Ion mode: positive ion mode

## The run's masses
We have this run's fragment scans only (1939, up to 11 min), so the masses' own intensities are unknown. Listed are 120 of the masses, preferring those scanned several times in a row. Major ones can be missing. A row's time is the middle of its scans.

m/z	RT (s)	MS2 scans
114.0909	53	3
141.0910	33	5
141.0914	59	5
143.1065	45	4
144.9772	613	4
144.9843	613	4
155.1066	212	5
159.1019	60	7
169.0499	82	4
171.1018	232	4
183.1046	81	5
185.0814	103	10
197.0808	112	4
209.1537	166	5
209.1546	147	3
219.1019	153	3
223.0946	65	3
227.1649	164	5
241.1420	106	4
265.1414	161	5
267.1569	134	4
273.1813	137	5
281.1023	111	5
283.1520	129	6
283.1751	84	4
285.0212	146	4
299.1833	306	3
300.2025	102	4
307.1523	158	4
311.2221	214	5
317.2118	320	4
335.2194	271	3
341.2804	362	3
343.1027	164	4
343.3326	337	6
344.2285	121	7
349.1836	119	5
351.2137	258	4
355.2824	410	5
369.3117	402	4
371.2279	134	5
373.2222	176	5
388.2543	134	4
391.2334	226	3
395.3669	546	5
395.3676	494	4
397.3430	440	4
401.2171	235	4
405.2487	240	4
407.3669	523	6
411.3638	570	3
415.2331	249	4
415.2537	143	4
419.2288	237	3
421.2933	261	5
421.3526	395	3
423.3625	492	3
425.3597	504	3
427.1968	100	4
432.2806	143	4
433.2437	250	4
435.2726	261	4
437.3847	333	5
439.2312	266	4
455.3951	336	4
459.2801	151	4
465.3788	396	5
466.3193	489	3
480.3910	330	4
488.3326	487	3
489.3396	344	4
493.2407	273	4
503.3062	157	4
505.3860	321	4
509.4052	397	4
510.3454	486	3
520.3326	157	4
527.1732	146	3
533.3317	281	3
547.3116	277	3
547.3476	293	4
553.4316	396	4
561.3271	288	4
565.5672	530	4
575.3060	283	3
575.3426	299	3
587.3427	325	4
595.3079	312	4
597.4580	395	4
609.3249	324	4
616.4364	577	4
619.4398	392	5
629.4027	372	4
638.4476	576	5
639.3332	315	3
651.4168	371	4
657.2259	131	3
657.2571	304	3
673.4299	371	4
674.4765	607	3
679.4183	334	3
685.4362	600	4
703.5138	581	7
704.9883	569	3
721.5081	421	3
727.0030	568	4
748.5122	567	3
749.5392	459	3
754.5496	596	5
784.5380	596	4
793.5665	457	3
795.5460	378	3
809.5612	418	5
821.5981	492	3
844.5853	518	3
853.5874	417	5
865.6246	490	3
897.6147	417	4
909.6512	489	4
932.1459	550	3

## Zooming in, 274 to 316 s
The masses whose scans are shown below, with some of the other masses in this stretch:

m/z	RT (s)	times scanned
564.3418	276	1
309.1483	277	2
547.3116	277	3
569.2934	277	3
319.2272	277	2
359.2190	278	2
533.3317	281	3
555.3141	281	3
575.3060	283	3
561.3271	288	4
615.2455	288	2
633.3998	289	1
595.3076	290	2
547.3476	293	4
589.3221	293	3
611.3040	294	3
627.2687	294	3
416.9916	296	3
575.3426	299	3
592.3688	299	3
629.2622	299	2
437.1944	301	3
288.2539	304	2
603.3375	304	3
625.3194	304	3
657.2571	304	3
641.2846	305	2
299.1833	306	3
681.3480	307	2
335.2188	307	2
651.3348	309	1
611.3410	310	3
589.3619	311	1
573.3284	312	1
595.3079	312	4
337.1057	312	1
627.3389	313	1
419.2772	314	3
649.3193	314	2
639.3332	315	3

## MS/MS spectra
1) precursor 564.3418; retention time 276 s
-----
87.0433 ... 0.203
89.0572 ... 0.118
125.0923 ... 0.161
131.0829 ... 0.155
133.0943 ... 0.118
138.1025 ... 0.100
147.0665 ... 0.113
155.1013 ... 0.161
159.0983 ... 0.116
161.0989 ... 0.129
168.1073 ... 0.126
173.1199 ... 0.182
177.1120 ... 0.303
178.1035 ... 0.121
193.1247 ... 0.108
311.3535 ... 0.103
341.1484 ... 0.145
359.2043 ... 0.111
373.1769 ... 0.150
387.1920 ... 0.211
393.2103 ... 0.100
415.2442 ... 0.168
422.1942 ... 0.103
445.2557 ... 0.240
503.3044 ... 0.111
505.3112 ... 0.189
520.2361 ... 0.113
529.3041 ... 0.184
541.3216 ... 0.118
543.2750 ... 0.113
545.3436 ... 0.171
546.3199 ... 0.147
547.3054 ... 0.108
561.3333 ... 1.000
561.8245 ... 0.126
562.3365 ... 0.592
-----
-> Losses from the precursor: H2O + NH3 to 529.3041. By mass alone: 138.1025 C7H12N3+, 87.0433 C4H7O2+. No formula scored well. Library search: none.

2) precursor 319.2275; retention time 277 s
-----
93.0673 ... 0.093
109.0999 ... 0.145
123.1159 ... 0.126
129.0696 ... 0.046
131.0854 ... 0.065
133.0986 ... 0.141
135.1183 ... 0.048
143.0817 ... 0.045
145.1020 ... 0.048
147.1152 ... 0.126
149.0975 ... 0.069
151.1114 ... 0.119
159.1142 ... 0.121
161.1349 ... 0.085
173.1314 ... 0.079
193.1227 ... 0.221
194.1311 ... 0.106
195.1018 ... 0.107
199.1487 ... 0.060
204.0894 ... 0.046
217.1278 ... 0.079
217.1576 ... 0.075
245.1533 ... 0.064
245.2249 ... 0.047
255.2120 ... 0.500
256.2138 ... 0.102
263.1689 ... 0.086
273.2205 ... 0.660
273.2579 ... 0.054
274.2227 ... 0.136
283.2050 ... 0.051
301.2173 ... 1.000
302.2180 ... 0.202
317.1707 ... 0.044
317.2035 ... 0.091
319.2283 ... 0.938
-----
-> Losses from the precursor: H2O to 301.2173, CH2O2 to 273.2205, CH2O2 + H2O to 255.2120. By mass alone: 173.1314 C13H17+, 151.1114 C10H15O+, 131.0854 C10H11+, 123.1159 C9H15+. No formula scored well. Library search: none.

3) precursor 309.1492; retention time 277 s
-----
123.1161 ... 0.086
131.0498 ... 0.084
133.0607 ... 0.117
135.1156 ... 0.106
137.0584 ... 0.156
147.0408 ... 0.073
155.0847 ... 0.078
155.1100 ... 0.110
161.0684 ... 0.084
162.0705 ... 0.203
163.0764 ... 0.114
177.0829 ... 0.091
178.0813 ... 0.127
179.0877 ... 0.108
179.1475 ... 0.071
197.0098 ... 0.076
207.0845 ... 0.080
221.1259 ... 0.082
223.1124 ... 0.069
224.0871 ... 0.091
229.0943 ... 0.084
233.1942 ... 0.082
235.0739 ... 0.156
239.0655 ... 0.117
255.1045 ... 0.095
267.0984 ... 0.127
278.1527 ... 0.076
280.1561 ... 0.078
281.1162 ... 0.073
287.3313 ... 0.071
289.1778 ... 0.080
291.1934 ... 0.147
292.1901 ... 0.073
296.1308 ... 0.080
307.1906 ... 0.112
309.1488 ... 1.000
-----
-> The ion is C20H21O3+. A better scan would help confirm this.

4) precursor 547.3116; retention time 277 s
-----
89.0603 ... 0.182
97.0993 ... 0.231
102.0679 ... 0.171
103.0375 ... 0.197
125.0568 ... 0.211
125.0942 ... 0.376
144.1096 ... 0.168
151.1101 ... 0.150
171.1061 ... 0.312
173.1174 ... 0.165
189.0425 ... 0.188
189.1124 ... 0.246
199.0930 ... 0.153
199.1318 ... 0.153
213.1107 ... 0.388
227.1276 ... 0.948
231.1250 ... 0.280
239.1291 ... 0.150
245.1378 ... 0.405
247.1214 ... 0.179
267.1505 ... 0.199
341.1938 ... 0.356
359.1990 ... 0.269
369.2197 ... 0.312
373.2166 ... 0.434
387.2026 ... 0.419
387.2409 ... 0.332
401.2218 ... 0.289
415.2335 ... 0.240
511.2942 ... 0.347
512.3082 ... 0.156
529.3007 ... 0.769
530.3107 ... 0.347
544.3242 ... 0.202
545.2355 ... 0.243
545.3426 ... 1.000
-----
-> Losses from the precursor: H2O to 529.3007. By mass alone: 173.1174 C9H17O3+. No formula scored well. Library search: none.

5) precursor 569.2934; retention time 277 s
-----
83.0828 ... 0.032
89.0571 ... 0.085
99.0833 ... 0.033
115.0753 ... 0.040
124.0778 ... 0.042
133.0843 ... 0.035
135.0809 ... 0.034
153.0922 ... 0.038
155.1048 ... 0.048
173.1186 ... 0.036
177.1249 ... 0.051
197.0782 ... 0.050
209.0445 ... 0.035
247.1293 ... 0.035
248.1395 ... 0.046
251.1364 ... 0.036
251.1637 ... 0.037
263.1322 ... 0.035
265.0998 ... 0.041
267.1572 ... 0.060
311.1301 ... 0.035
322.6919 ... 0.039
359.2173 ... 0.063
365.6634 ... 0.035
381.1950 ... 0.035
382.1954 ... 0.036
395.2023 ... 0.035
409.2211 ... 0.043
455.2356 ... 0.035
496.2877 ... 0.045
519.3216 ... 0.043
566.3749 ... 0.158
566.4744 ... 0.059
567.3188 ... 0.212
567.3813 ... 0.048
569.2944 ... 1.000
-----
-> By mass alone: 135.0809 C9H11O+, 115.0753 C6H11O2+. No formula scored well. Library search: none.

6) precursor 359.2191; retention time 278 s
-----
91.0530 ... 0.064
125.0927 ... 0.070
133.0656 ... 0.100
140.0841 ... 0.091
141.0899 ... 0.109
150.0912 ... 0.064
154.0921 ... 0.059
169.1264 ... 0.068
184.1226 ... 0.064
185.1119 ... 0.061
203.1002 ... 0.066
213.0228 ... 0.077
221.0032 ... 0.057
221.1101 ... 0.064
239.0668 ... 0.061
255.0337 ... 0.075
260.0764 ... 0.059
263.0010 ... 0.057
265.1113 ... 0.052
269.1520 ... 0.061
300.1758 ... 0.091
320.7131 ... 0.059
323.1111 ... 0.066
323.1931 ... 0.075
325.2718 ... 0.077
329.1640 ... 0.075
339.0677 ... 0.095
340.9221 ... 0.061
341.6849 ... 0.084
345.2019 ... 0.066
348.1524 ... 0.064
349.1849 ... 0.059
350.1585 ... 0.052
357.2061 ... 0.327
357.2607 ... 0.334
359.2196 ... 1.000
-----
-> Assigned ions: 345.2019 C19H30NaO4+, 141.0899 C8H13O2+, 125.0927 C6H14NaO+. Tentative composition C20H32NaO4+.

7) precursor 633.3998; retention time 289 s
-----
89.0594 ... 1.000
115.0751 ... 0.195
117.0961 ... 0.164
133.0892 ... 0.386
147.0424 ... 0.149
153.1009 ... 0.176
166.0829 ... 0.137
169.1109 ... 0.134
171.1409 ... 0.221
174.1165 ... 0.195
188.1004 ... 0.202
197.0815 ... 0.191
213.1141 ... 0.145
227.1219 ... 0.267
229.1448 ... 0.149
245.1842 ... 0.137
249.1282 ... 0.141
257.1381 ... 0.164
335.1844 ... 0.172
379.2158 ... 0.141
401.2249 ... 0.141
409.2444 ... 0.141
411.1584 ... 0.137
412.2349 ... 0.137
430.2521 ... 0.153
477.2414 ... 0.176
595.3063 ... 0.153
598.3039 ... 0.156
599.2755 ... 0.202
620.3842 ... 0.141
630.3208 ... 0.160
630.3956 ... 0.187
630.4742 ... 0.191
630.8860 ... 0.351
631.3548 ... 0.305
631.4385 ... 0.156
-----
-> Assigned ions: 335.1844 C19H27O5+, 257.1381 C13H21O5+, 115.0751 C6H11O2+. Tentative composition C36H57O9+. Much of the strong signal is not assigned to this ion.

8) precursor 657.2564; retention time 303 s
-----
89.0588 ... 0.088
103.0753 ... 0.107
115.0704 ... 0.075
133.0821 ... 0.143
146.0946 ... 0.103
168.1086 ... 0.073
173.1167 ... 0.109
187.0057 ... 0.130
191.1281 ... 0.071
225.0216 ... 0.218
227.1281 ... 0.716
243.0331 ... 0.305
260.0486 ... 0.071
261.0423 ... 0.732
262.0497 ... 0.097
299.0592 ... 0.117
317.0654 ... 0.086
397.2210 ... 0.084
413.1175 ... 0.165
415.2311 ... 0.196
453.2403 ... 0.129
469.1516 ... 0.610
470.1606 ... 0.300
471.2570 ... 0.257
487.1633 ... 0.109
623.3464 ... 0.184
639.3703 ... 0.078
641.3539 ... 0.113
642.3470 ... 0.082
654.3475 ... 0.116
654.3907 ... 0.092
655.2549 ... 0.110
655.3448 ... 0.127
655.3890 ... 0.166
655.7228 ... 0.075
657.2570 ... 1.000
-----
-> By mass alone: 103.0753 C5H11O2+, 89.0588 C4H9O2+. No formula scored well. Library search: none.

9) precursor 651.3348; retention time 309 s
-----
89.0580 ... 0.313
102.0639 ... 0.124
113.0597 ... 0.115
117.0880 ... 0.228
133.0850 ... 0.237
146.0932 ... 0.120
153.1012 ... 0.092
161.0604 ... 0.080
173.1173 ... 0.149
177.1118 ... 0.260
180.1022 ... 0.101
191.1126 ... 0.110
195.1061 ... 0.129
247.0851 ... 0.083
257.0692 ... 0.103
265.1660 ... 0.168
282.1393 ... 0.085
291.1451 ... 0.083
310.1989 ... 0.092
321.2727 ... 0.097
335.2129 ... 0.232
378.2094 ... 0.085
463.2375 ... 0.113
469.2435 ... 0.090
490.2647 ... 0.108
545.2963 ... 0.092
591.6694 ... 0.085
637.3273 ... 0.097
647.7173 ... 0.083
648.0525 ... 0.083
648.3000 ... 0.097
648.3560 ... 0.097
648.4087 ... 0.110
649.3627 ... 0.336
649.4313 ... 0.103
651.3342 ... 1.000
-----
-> By mass alone: 173.1173 C9H17O3+, 113.0597 C6H9O2+. No formula scored well. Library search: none.

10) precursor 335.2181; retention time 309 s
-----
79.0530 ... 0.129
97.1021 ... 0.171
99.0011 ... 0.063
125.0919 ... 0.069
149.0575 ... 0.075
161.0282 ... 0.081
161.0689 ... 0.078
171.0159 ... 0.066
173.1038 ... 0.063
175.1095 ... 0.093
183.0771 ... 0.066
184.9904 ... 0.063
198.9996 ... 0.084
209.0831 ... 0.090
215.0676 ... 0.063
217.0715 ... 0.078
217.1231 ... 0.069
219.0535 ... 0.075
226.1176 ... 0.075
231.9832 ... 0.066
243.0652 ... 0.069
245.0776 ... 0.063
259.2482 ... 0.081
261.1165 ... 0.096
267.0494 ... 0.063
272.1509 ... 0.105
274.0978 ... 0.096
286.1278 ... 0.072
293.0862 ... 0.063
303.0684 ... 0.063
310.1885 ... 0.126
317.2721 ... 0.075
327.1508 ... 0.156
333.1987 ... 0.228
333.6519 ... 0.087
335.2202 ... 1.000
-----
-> Tentative composition C18H32NaO4+. A better scan would help confirm this.

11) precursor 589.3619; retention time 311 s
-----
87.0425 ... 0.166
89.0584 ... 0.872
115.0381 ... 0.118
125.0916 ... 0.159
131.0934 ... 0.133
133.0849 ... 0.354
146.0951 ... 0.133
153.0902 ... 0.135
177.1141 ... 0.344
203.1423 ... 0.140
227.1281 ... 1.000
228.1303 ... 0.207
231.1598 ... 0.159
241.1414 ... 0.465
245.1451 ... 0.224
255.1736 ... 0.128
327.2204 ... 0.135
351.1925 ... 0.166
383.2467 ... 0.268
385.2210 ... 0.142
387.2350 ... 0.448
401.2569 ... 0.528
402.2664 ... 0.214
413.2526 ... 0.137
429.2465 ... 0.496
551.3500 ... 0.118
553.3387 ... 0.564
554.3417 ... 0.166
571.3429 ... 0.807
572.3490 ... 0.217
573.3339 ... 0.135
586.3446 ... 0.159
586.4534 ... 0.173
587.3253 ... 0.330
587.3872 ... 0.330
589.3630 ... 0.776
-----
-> Losses from the precursor: 2 H2O to 553.3387. By mass alone: 115.0381 C5H7O3+. No formula scored well. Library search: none.

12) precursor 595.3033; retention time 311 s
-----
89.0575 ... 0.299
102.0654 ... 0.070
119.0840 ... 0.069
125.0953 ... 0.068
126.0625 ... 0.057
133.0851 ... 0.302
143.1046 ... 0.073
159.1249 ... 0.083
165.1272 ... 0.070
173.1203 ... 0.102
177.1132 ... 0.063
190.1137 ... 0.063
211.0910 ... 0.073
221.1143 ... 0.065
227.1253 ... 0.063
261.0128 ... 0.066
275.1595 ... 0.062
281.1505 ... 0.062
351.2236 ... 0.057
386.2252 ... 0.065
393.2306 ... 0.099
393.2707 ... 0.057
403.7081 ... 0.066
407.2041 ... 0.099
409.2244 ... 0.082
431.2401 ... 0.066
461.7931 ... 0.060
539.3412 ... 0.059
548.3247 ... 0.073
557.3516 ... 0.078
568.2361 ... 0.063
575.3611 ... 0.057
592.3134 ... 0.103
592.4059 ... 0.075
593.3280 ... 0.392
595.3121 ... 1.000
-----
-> By mass alone: 165.1272 C11H17O+, 102.0654 C3H8N3O+. No formula scored well. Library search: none.

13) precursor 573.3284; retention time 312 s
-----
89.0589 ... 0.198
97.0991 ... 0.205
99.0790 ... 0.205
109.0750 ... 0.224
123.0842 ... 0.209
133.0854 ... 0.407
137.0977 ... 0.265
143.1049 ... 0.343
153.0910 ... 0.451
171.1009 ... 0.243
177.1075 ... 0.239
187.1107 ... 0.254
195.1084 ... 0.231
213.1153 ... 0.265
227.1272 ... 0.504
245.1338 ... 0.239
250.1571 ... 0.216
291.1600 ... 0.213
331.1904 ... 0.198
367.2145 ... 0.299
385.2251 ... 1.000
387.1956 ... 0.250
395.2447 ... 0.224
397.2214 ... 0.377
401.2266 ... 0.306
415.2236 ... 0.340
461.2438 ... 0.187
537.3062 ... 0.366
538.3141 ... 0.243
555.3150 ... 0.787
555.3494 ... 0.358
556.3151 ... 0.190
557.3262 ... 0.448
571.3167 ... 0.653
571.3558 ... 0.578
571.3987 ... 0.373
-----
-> Losses from the precursor: 2 H2O to 537.3062. Tentative composition C30H45N4O7+. (p = 0.59)

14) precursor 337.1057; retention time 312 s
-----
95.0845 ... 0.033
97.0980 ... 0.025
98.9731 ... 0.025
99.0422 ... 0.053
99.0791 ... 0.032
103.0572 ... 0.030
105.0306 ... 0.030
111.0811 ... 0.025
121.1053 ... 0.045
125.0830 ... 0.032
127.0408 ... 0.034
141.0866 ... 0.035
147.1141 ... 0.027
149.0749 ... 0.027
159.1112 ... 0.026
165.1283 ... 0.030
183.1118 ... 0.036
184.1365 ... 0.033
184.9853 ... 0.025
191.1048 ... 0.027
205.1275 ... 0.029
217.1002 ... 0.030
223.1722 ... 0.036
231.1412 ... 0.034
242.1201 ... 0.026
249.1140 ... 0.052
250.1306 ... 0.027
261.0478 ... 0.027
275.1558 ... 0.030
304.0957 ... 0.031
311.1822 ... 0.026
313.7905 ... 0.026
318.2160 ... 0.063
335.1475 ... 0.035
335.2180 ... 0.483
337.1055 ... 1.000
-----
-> Tentative composition C18H18NaO5+. A better scan would help confirm this.

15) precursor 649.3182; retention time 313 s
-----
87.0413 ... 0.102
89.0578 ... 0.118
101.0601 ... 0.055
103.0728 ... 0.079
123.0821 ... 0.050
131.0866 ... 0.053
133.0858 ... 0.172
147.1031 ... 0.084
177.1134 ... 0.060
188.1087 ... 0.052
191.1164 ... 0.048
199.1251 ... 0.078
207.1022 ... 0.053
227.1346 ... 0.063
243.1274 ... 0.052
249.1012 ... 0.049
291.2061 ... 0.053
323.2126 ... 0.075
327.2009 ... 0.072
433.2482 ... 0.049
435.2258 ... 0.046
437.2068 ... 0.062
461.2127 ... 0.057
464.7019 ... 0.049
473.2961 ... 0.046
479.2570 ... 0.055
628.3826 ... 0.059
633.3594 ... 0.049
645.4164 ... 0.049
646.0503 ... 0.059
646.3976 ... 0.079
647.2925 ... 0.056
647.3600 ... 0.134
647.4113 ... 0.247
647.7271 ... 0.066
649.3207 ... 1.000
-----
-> By mass alone: 133.0858 C6H13O3+, 101.0601 C5H9O2+. No formula scored well. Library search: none.

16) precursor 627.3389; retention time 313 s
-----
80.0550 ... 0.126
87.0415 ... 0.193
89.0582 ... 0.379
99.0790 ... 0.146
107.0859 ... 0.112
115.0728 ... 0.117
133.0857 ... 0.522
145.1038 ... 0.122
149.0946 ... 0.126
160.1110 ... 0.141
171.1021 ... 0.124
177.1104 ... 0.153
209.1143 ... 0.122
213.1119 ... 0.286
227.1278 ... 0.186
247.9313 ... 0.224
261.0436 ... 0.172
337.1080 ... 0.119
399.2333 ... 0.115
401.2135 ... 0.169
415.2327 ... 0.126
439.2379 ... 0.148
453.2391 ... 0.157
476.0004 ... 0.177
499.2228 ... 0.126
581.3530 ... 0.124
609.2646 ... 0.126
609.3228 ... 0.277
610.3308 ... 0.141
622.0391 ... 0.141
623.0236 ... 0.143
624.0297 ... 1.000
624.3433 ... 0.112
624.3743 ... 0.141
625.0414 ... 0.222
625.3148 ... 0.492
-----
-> Tentative composition C33H47N4O8+. The call may need more than this one scan.

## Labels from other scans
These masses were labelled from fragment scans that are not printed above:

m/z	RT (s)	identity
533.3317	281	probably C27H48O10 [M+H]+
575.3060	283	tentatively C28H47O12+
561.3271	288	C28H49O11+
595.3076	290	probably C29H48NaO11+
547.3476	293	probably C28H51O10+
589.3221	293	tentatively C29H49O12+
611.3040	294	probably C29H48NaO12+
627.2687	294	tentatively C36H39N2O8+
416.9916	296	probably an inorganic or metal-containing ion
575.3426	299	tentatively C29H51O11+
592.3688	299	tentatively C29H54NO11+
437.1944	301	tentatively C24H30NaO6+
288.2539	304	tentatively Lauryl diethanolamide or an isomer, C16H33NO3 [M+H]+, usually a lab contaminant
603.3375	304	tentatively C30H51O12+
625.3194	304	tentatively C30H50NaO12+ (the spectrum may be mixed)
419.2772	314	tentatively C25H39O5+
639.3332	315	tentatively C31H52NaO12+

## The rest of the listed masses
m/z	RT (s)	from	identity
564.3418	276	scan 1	not assigned
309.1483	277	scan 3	probably C20H21O3+
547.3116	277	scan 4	not assigned
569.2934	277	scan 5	not assigned
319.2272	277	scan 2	not assigned
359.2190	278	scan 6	tentatively C20H32NaO4+
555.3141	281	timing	probably [M+Na]+ of the molecule that gives 533.3317 (C27H48O10)
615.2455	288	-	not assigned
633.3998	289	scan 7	tentatively C36H57O9+ (the spectrum may be mixed)
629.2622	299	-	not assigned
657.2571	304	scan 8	not assigned
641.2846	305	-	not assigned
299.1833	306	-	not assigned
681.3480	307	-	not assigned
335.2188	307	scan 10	tentatively C18H32NaO4+
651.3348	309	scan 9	not assigned
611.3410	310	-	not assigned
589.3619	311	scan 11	not assigned
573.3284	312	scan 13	tentatively C30H45N4O7+
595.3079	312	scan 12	not assigned
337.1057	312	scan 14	tentatively C18H18NaO5+
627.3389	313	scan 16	tentatively C33H47N4O8+
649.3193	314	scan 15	not assigned

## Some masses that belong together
- At 281 s, 2 masses probably come from one molecule, C27H48O10: 533.3317 [M+H]+ and 555.3141 [M+Na]+.